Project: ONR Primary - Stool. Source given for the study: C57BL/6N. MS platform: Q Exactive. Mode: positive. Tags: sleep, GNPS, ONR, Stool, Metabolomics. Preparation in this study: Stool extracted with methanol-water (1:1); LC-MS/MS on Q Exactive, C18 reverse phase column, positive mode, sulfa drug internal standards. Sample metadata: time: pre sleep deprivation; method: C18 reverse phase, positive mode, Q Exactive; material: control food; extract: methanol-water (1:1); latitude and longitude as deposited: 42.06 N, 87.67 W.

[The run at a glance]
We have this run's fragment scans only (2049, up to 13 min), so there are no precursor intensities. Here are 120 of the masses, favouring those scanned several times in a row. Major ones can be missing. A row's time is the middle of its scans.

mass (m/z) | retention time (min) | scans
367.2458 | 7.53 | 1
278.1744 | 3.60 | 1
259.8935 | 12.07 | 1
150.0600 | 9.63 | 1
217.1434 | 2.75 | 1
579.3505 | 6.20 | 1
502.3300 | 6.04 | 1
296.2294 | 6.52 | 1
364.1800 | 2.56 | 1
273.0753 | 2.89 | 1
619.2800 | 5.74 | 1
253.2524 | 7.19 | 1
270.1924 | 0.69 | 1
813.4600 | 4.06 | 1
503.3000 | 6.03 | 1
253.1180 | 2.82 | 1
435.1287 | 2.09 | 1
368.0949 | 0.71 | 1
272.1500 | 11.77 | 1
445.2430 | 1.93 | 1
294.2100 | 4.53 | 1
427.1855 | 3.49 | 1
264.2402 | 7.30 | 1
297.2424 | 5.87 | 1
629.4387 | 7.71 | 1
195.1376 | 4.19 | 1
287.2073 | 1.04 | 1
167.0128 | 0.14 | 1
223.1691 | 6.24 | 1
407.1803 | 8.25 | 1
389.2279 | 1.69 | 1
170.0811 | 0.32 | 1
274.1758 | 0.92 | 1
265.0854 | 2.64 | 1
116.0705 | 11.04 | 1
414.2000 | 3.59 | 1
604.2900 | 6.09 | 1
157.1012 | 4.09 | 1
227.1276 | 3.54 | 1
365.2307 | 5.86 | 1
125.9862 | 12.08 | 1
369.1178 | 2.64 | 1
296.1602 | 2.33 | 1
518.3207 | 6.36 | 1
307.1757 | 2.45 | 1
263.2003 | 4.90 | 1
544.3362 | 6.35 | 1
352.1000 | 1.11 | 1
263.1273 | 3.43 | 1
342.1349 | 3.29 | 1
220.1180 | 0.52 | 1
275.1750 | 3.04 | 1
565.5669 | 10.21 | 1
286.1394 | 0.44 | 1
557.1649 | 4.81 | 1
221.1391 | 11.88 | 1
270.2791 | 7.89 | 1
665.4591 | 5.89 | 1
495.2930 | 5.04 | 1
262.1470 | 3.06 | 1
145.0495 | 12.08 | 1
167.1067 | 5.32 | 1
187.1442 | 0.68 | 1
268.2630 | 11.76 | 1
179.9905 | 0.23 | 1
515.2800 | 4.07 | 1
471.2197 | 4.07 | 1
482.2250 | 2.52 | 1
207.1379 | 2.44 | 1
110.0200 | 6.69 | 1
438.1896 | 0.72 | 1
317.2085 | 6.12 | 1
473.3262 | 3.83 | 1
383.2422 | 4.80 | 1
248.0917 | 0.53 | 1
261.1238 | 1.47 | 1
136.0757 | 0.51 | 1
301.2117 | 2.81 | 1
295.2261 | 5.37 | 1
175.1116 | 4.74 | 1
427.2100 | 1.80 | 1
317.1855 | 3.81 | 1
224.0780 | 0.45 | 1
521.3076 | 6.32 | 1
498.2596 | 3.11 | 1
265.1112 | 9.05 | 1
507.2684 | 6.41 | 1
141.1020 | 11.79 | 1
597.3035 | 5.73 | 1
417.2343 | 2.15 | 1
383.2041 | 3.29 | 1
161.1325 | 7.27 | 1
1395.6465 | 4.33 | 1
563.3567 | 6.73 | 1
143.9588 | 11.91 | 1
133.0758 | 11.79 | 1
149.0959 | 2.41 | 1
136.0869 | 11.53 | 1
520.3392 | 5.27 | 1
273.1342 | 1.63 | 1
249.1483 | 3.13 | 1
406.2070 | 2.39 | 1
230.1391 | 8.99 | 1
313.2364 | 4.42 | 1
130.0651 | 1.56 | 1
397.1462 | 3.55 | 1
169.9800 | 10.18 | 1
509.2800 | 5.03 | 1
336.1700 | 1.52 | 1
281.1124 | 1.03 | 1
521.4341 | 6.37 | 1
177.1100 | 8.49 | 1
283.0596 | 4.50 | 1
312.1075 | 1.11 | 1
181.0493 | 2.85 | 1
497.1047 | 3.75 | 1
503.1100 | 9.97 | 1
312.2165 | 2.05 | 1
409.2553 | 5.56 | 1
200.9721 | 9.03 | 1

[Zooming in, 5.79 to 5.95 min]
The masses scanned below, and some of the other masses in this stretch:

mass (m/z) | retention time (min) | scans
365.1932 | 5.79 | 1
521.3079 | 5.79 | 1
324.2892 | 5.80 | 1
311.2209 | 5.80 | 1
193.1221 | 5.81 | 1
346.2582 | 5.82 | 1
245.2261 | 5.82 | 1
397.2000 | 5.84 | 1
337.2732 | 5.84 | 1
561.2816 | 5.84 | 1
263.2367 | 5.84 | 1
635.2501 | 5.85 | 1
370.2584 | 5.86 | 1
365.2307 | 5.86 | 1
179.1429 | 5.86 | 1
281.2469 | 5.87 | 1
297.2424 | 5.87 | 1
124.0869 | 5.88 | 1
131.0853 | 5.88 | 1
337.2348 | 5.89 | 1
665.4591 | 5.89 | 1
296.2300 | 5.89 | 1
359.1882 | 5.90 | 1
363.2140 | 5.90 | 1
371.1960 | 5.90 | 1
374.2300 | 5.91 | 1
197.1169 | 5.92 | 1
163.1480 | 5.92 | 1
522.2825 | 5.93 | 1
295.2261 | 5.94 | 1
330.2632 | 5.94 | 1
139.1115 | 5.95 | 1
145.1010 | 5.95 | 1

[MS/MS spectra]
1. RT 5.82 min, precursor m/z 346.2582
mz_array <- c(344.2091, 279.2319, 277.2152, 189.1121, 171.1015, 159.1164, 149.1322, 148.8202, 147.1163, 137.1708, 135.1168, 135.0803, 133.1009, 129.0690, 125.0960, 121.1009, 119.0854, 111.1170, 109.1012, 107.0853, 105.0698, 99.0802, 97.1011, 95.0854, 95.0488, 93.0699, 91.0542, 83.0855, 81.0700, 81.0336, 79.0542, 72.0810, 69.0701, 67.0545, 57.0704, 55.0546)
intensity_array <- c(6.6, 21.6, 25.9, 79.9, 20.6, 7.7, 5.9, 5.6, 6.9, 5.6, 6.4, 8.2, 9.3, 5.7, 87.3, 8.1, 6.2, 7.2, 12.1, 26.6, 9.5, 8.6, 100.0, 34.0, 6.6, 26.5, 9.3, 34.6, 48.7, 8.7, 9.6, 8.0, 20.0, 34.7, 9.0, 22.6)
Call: Composition C18H36NO5+; not identified further.
Annotated peaks:
  55.0546 C4H7+
  57.0704 C4H9+
  67.0545 C5H7+
  69.0701 C5H9+
  79.0542 C6H7+
  81.0336 C5H5O+
  81.0700 C6H9+
  83.0855 C6H11+
  91.0542 C7H7+
  93.0699 C7H9+
  95.0488 C6H7O+
  95.0854 C7H11+
  97.1011 C7H13+
  99.0802 C6H11O+
  105.0698 C8H9+
  107.0853 C8H11+
  109.1012 C8H13+
  111.1170 C8H15+
  119.0854 C9H11+
  121.1009 C9H13+
  125.0960 C8H13O+
  129.0690 C10H9+
  133.1009 C10H13+
  135.0803 C9H11O+
  135.1168 C10H15+
  147.1163 C11H15+
  149.1322 C11H17+
  159.1164 C12H15+
  171.1015 C9H15O3+
  189.1121 C9H17O4+

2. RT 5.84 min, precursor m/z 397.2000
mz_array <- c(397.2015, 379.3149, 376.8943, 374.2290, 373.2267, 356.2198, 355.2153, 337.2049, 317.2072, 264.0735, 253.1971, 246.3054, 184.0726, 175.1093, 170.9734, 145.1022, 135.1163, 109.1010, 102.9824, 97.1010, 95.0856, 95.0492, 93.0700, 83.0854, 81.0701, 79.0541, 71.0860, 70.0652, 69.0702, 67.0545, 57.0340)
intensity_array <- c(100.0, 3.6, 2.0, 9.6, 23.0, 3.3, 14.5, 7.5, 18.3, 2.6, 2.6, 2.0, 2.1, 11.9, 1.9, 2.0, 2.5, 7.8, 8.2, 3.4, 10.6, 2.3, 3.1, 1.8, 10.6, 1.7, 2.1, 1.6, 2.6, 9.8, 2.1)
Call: Ion formula probably C24H29O5+. Another ion of the same compound would help confirm this.

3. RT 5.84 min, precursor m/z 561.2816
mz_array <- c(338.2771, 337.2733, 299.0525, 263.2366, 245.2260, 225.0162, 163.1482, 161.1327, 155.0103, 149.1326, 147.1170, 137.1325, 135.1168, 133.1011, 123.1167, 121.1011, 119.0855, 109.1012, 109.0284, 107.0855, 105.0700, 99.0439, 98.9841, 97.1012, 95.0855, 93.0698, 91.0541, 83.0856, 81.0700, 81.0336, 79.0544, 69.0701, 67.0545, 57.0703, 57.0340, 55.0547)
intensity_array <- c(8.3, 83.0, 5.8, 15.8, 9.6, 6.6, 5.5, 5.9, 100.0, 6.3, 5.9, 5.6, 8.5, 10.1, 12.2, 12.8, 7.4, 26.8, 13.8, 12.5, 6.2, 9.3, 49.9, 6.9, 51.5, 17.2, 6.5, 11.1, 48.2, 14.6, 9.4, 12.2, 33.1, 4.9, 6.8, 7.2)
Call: A weak lead: LPI 18:2, C27H49O12P, [M+H-2H2O]+.
Annotated peaks:
  55.0547 C4H7+
  57.0340 C3H5O+
  57.0703 C4H9+
  67.0545 C5H7+
  69.0701 C5H9+
  79.0544 C6H7+
  81.0336 C5H5O+
  81.0700 C6H9+
  83.0856 C6H11+
  91.0541 C7H7+
  93.0698 C7H9+
  95.0855 C7H11+
  97.1012 C7H13+
  98.9841 H4O4P+
  99.0439 C5H7O2+
  105.0700 C8H9+
  107.0855 C8H11+
  109.0284 C6H5O2+
  109.1012 C8H13+
  119.0855 C9H11+
  121.1011 C9H13+
  123.1167 C9H15+
  133.1011 C10H13+
  135.1168 C10H15+
  137.1325 C10H17+
  147.1170 C11H15+
  149.1326 C11H17+
  155.0103 C3H8O5P+
  161.1327 C12H17+
  163.1482 C12H19+
  225.0162 C6H10O7P+
  245.2260 C18H29+
  263.2366 C18H31O+
  299.0525 C9H16O9P+
  337.2733 C21H37O3+

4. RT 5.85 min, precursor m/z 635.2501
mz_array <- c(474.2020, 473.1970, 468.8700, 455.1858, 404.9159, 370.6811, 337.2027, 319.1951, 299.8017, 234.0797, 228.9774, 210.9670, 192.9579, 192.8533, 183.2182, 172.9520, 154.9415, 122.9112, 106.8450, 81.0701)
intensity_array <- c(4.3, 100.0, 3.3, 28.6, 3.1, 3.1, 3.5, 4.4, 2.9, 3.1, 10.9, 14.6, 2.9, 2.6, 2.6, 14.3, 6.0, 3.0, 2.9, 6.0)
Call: Mass differences fit C6H10O5 to 473.1970, C6H12O6 to 455.1858. Fragments with one fitting formula: 81.0701 C6H9+.

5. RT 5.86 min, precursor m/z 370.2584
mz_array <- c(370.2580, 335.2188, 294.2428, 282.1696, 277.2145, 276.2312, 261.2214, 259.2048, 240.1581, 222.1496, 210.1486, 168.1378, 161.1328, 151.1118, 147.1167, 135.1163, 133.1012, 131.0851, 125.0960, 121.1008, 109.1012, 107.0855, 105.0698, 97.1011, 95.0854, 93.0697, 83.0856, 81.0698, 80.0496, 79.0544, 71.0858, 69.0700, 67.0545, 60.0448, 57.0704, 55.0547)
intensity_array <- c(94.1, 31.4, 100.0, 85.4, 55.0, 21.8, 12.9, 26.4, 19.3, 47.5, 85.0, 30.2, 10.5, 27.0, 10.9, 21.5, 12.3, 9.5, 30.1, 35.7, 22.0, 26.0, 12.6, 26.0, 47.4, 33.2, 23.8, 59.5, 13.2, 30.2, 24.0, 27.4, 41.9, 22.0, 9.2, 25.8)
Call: Ion formula probably C20H36NO5+. Another ion of the same compound would help confirm this.
Annotated peaks:
  55.0547 C4H7+
  57.0704 C4H9+
  60.0448 C2H6NO+
  67.0545 C5H7+
  69.0700 C5H9+
  71.0858 C5H11+
  79.0544 C6H7+
  80.0496 C5H6N+
  81.0698 C6H9+
  83.0856 C6H11+
  93.0697 C7H9+
  95.0854 C7H11+
  97.1011 C7H13+
  105.0698 C8H9+
  107.0855 C8H11+
  109.1012 C8H13+
  121.1008 C9H13+
  125.0960 C8H13O+
  131.0851 C10H11+
  133.1012 C10H13+
  135.1163 C10H15+
  147.1167 C11H15+
  151.1118 C10H15O+
  161.1328 C12H17+
  168.1378 C10H18NO+
  210.1486 C12H20NO2+
  222.1496 C13H20NO2+
  259.2048 C18H27O+
  261.2214 C18H29O+
  276.2312 C18H30NO+
  282.1696 C15H24NO4+
  294.2428 C18H32NO2+
  370.2580 C20H36NO5+ precursor

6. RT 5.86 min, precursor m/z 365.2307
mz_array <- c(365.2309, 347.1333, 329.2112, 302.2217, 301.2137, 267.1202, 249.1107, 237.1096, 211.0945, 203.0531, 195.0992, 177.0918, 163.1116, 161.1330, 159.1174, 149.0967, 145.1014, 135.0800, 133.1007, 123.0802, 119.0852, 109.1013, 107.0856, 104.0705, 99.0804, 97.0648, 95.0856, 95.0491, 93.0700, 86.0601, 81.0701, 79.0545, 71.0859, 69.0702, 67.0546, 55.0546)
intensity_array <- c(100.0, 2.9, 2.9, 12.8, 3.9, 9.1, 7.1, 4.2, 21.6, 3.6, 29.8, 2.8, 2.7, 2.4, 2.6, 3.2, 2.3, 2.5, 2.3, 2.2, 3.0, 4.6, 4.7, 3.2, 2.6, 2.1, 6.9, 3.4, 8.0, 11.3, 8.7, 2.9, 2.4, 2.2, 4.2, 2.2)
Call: Ion formula probably C19H34NaO5+. Another ion of the same compound would help confirm this.
Annotated peaks:
  55.0546 C4H7+
  67.0546 C5H7+
  69.0702 C5H9+
  71.0859 C5H11+
  79.0545 C6H7+
  81.0701 C6H9+
  93.0700 C7H9+
  95.0491 C6H7O+
  95.0856 C7H11+
  97.0648 C6H9O+
  99.0804 C6H11O+
  107.0856 C8H11+
  109.1013 C8H13+
  119.0852 C9H11+
  123.0802 C8H11O+
  133.1007 C10H13+
  135.0800 C9H11O+
  145.1014 C11H13+
  149.0967 C10H13O+
  159.1174 C12H15+
  161.1330 C12H17+
  163.1116 C11H15O+
  177.0918 C11H13O2+
  195.0992 C9H16NaO3+
  211.0945 C9H16NaO4+
  237.1096 C11H18NaO4+
  249.1107 C12H18NaO4+
  267.1202 C12H20NaO5+
  301.2137 C18H30NaO2+
  365.2309 C19H34NaO5+ precursor

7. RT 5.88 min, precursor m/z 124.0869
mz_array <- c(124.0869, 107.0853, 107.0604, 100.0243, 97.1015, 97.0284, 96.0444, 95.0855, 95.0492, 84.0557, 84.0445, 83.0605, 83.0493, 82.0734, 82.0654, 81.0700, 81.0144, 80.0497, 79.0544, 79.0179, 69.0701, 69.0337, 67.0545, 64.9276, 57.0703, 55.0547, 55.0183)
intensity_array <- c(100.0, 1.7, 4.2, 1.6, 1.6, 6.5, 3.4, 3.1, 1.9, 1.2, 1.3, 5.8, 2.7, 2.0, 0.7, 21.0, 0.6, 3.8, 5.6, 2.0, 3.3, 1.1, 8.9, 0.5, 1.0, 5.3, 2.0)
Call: Likely formula C6H9N3 ([M+H]+, ion C6H10N3+).

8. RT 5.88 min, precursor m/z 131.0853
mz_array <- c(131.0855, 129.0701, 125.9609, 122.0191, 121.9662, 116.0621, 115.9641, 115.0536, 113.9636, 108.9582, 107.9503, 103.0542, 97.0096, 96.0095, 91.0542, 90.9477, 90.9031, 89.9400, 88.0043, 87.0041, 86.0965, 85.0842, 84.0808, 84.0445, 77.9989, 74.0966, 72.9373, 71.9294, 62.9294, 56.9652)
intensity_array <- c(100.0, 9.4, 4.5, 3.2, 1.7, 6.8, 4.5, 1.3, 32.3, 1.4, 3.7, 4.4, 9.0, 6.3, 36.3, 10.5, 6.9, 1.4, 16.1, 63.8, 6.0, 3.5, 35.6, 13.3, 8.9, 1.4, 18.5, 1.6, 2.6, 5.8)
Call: Fragments with one fitting formula: 129.0701 C10H9+, 103.0542 C8H7+, 91.0542 C7H7+. Possible markers: 91.0542 (benzyl or tropylium).

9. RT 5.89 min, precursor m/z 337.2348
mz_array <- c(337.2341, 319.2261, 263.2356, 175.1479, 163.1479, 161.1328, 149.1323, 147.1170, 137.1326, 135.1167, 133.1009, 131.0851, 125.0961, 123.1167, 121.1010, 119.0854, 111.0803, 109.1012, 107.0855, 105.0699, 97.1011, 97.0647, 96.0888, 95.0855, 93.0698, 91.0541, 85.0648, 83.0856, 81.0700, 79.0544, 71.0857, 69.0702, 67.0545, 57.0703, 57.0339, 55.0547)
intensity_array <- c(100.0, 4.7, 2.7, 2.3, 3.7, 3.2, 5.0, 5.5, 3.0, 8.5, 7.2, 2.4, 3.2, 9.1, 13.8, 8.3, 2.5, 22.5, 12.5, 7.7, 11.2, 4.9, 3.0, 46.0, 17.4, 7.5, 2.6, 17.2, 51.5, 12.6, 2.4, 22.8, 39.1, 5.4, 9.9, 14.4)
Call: Ion formula probably C18H34NaO4+.
Annotated peaks:
  55.0547 C4H7+
  57.0339 C3H5O+
  57.0703 C4H9+
  67.0545 C5H7+
  69.0702 C5H9+
  71.0857 C5H11+
  79.0544 C6H7+
  81.0700 C6H9+
  83.0856 C6H11+
  85.0648 C5H9O+
  91.0541 C7H7+
  93.0698 C7H9+
  95.0855 C7H11+
  97.0647 C6H9O+
  97.1011 C7H13+
  105.0699 C8H9+
  107.0855 C8H11+
  109.1012 C8H13+
  111.0803 C7H11O+
  119.0854 C9H11+
  121.1010 C9H13+
  123.1167 C9H15+
  125.0961 C8H13O+
  131.0851 C10H11+
  133.1009 C10H13+
  135.1167 C10H15+
  137.1326 C10H17+
  147.1170 C11H15+
  149.1323 C11H17+
  161.1328 C12H17+
  163.1479 C12H19+
  175.1479 C13H19+
  263.2356 C16H32NaO+
  337.2341 C18H34NaO4+ precursor

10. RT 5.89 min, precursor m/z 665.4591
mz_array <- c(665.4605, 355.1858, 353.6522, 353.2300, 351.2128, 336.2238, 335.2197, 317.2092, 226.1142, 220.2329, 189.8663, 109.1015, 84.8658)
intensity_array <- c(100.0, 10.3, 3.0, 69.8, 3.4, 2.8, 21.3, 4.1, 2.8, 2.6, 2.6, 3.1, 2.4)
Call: Likely formula C36H66O9 ([M+Na]+, ion C36H66NaO9+). This scan alone may not settle the call.
Annotated peaks:
  109.1015 C8H13+
  317.2092 C18H30NaO3+
  335.2197 C18H32NaO4+
  351.2128 C18H32NaO5+
  353.2300 C18H34NaO5+
  665.4605 C36H66NaO9+ precursor

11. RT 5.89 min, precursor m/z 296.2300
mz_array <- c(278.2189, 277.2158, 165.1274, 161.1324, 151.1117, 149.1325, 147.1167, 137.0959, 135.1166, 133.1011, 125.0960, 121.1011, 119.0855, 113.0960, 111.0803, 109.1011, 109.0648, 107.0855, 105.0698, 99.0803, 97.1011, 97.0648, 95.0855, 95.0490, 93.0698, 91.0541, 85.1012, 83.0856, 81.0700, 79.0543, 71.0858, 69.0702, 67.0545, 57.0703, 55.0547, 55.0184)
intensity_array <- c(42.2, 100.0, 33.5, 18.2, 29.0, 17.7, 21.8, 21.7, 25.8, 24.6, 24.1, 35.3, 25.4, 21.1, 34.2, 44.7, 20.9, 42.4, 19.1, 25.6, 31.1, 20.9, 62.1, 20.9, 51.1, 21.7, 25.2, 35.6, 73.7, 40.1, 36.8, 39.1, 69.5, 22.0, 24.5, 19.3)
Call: A weak lead: FA 18:3;O, C18H30O3, [M+H]+. The selected precursor is its M+1 isotope peak.

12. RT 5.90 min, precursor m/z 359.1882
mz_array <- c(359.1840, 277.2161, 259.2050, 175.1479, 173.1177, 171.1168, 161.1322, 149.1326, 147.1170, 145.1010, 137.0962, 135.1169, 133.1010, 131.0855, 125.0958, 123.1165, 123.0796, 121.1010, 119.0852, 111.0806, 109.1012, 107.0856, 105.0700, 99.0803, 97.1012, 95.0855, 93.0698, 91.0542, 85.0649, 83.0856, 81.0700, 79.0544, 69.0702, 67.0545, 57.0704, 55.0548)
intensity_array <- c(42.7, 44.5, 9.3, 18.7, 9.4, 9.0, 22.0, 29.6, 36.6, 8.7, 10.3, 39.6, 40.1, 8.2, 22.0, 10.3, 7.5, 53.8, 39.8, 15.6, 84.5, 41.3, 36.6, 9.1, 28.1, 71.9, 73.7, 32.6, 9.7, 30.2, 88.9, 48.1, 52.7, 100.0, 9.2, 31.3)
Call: Formula candidates: C18H31O5S+ 0.40; C21H28ClN2O+ 0.16. Fragments with one fitting formula: 173.1177 C9H17O3+, 171.1168 C13H15+, 161.1322 C12H17+, 149.1326 C11H17+, 147.1170 C11H15+, 145.1010 C11H13+, 137.0962 C9H13O+, 135.1169 C10H15+, 133.1010 C10H13+, 131.0855 C10H11+, 123.1165 C9H15+, 121.1010 C9H13+, 119.0852 C9H11+, 111.0806 C7H11O+, 109.1012 C8H13+, 107.0856 C8H11+, 105.0700 C8H9+, 99.0803 C6H11O+, 97.1012 C7H13+, 95.0855 C7H11+, 93.0698 C7H9+, 91.0542 C7H7+, 85.0649 C5H9O+, 83.0856 C6H11+, 81.0700 C6H9+, 79.0544 C6H7+, 69.0702 C5H9+, 67.0545 C5H7+, 57.0704 C4H9+, 55.0548 C4H7+. Possible markers: 91.0542 (benzyl or tropylium).

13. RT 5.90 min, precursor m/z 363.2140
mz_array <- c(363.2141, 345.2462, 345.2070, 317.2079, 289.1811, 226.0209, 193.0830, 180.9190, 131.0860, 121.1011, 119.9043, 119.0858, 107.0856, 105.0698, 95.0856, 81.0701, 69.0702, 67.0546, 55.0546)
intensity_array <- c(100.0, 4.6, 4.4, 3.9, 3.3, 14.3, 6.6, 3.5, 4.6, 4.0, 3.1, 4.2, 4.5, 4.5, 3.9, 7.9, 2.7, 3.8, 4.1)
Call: Ion formula probably C19H32NaO5+.
Annotated peaks:
  55.0546 C4H7+
  67.0546 C5H7+
  69.0702 C5H9+
  81.0701 C6H9+
  95.0856 C7H11+
  105.0698 C8H9+
  107.0856 C8H11+
  119.0858 C9H11+
  121.1011 C9H13+
  131.0860 C10H11+
  193.0830 C9H14NaO3+
  317.2079 C18H30NaO3+
  363.2141 C19H32NaO5+ precursor

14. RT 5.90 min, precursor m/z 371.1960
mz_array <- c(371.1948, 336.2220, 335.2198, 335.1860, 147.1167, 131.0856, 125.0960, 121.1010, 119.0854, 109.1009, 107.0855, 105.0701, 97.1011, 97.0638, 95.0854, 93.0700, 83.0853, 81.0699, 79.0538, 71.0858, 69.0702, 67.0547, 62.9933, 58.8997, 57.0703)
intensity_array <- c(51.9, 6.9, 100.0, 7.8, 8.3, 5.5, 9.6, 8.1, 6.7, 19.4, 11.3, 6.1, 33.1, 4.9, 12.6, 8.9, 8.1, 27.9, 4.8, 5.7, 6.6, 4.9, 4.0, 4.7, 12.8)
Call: Likely formula C18H33ClO4 ([M+Na]+, ion C18H33ClNaO4+).
Possible structures for C18H33ClO4 [M+Na]+ (probability):
  CCCCCC(O)C(Cl)C=CC(O)CCCCCCCC(=O)O (in silico) (0.05)
  CCCCCC(O)C=CC(Cl)C(O)CCCCCCCC(=O)O (in silico) (0.03)
  CCCCCC(Cl)C(O)C=CC(O)CCCCCCCC(=O)O (in silico) (0.03)
  not listed (0.89)
Annotated peaks:
  57.0703 C4H9+
  67.0547 C5H7+
  69.0702 C5H9+
  71.0858 C5H11+
  79.0538 C6H7+
  81.0699 C6H9+
  83.0853 C6H11+
  93.0700 C7H9+
  95.0854 C7H11+
  97.0638 C6H9O+
  97.1011 C7H13+
  105.0701 C8H9+
  107.0855 C8H11+
  109.1009 C8H13+
  119.0854 C9H11+
  121.1010 C9H13+
  125.0960 C8H13O+
  131.0856 C10H11+
  147.1167 C11H15+
  335.2198 C18H32NaO4+
  371.1948 C18H33ClNaO4+ precursor

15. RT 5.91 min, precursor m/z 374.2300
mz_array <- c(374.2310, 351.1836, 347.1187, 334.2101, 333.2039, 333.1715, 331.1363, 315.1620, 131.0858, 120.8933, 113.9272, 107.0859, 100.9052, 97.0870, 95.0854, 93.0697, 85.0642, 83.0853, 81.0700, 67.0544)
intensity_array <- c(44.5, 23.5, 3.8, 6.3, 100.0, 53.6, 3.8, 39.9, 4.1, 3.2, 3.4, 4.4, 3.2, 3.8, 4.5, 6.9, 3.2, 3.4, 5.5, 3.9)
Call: Ion formula probably C20H33NNaO4+.

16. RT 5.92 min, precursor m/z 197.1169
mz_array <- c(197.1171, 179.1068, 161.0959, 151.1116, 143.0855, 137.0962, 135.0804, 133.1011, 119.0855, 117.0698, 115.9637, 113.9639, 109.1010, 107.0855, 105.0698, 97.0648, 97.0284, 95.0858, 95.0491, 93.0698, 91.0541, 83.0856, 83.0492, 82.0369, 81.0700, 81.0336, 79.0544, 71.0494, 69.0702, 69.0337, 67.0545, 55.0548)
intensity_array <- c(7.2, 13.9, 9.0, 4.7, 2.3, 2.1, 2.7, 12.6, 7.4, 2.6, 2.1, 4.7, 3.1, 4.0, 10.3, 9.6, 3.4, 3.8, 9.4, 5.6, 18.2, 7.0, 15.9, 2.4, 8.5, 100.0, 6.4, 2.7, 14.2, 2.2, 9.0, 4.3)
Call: Level 3: related to the [M+H-H2O]+ ion of Dihydrojasmonic Acid, CCCCCC1C(=O)CCC1CC(=O)O, with +O -CH2 (+1.9793 Da). Ion formula C11H17O3+. The link is tentative.
Annotated peaks:
  55.0548 C4H7+
  67.0545 C5H7+
  69.0337 C4H5O+
  69.0702 C5H9+
  71.0494 C4H7O+
  79.0544 C6H7+
  81.0336 C5H5O+
  81.0700 C6H9+
  83.0492 C5H7O+
  83.0856 C6H11+
  91.0541 C7H7+
  93.0698 C7H9+
  95.0491 C6H7O+
  95.0858 C7H11+
  97.0284 C5H5O2+
  97.0648 C6H9O+
  105.0698 C8H9+
  107.0855 C8H11+
  109.1010 C8H13+
  117.0698 C9H9+
  119.0855 C9H11+
  133.1011 C10H13+
  135.0804 C9H11O+
  137.0962 C9H13O+
  151.1116 C10H15O+
  161.0959 C11H13O+
  179.1068 C11H15O2+
  197.1171 C11H17O3+ precursor

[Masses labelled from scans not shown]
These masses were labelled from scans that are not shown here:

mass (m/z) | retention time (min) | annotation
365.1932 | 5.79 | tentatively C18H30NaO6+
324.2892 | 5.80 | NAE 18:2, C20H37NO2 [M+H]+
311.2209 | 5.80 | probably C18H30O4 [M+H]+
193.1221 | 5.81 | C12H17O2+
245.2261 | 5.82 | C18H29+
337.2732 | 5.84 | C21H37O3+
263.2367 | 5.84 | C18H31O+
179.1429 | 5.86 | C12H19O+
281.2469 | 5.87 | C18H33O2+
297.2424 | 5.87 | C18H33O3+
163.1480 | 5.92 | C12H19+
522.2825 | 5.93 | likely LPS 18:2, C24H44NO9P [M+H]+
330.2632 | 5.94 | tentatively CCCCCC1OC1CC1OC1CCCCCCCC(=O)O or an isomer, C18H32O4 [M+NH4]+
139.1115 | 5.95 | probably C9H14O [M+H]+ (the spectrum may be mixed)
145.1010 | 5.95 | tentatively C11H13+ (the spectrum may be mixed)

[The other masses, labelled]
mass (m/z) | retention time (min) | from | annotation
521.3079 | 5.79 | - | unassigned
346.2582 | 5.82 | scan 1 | C18H36NO5+
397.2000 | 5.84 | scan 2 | tentatively C24H29O5+
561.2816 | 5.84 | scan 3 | tentatively LPI 18:2, C27H49O12P [M+H-2H2O]+
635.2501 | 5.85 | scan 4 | unassigned
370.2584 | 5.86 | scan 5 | tentatively C20H36NO5+
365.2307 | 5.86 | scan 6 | tentatively C19H34NaO5+
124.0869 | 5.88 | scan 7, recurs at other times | probably C6H9N3 [M+H]+ (perhaps background, or a peak's tail)
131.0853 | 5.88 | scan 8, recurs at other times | unassigned (perhaps background, or a peak's tail)
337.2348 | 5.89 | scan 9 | tentatively C18H34NaO4+
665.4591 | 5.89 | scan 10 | probably C36H66O9 [M+Na]+
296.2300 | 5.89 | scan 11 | perhaps an isotope peak of C18H31O3+
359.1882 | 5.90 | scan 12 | unassigned
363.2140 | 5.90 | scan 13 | tentatively C19H32NaO5+
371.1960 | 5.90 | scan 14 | probably C18H33ClO4 [M+Na]+
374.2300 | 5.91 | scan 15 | tentatively C20H33NNaO4+
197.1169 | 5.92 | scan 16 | C11H17O3+
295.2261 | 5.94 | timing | probably [M+H-H2O]+ of the molecule that gives 330.2632 (tentatively CCCCCC1OC1CC1OC1CCCCCCCC(=O)O or an isomer)

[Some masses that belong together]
- At 5.94 min, 2 masses probably come from one molecule, tentatively CCCCCC1OC1CC1OC1CCCCCCCC(=O)O or an isomer (C18H32O4): 330.2632 [M+NH4]+ and 295.2261 [M+H-H2O]+.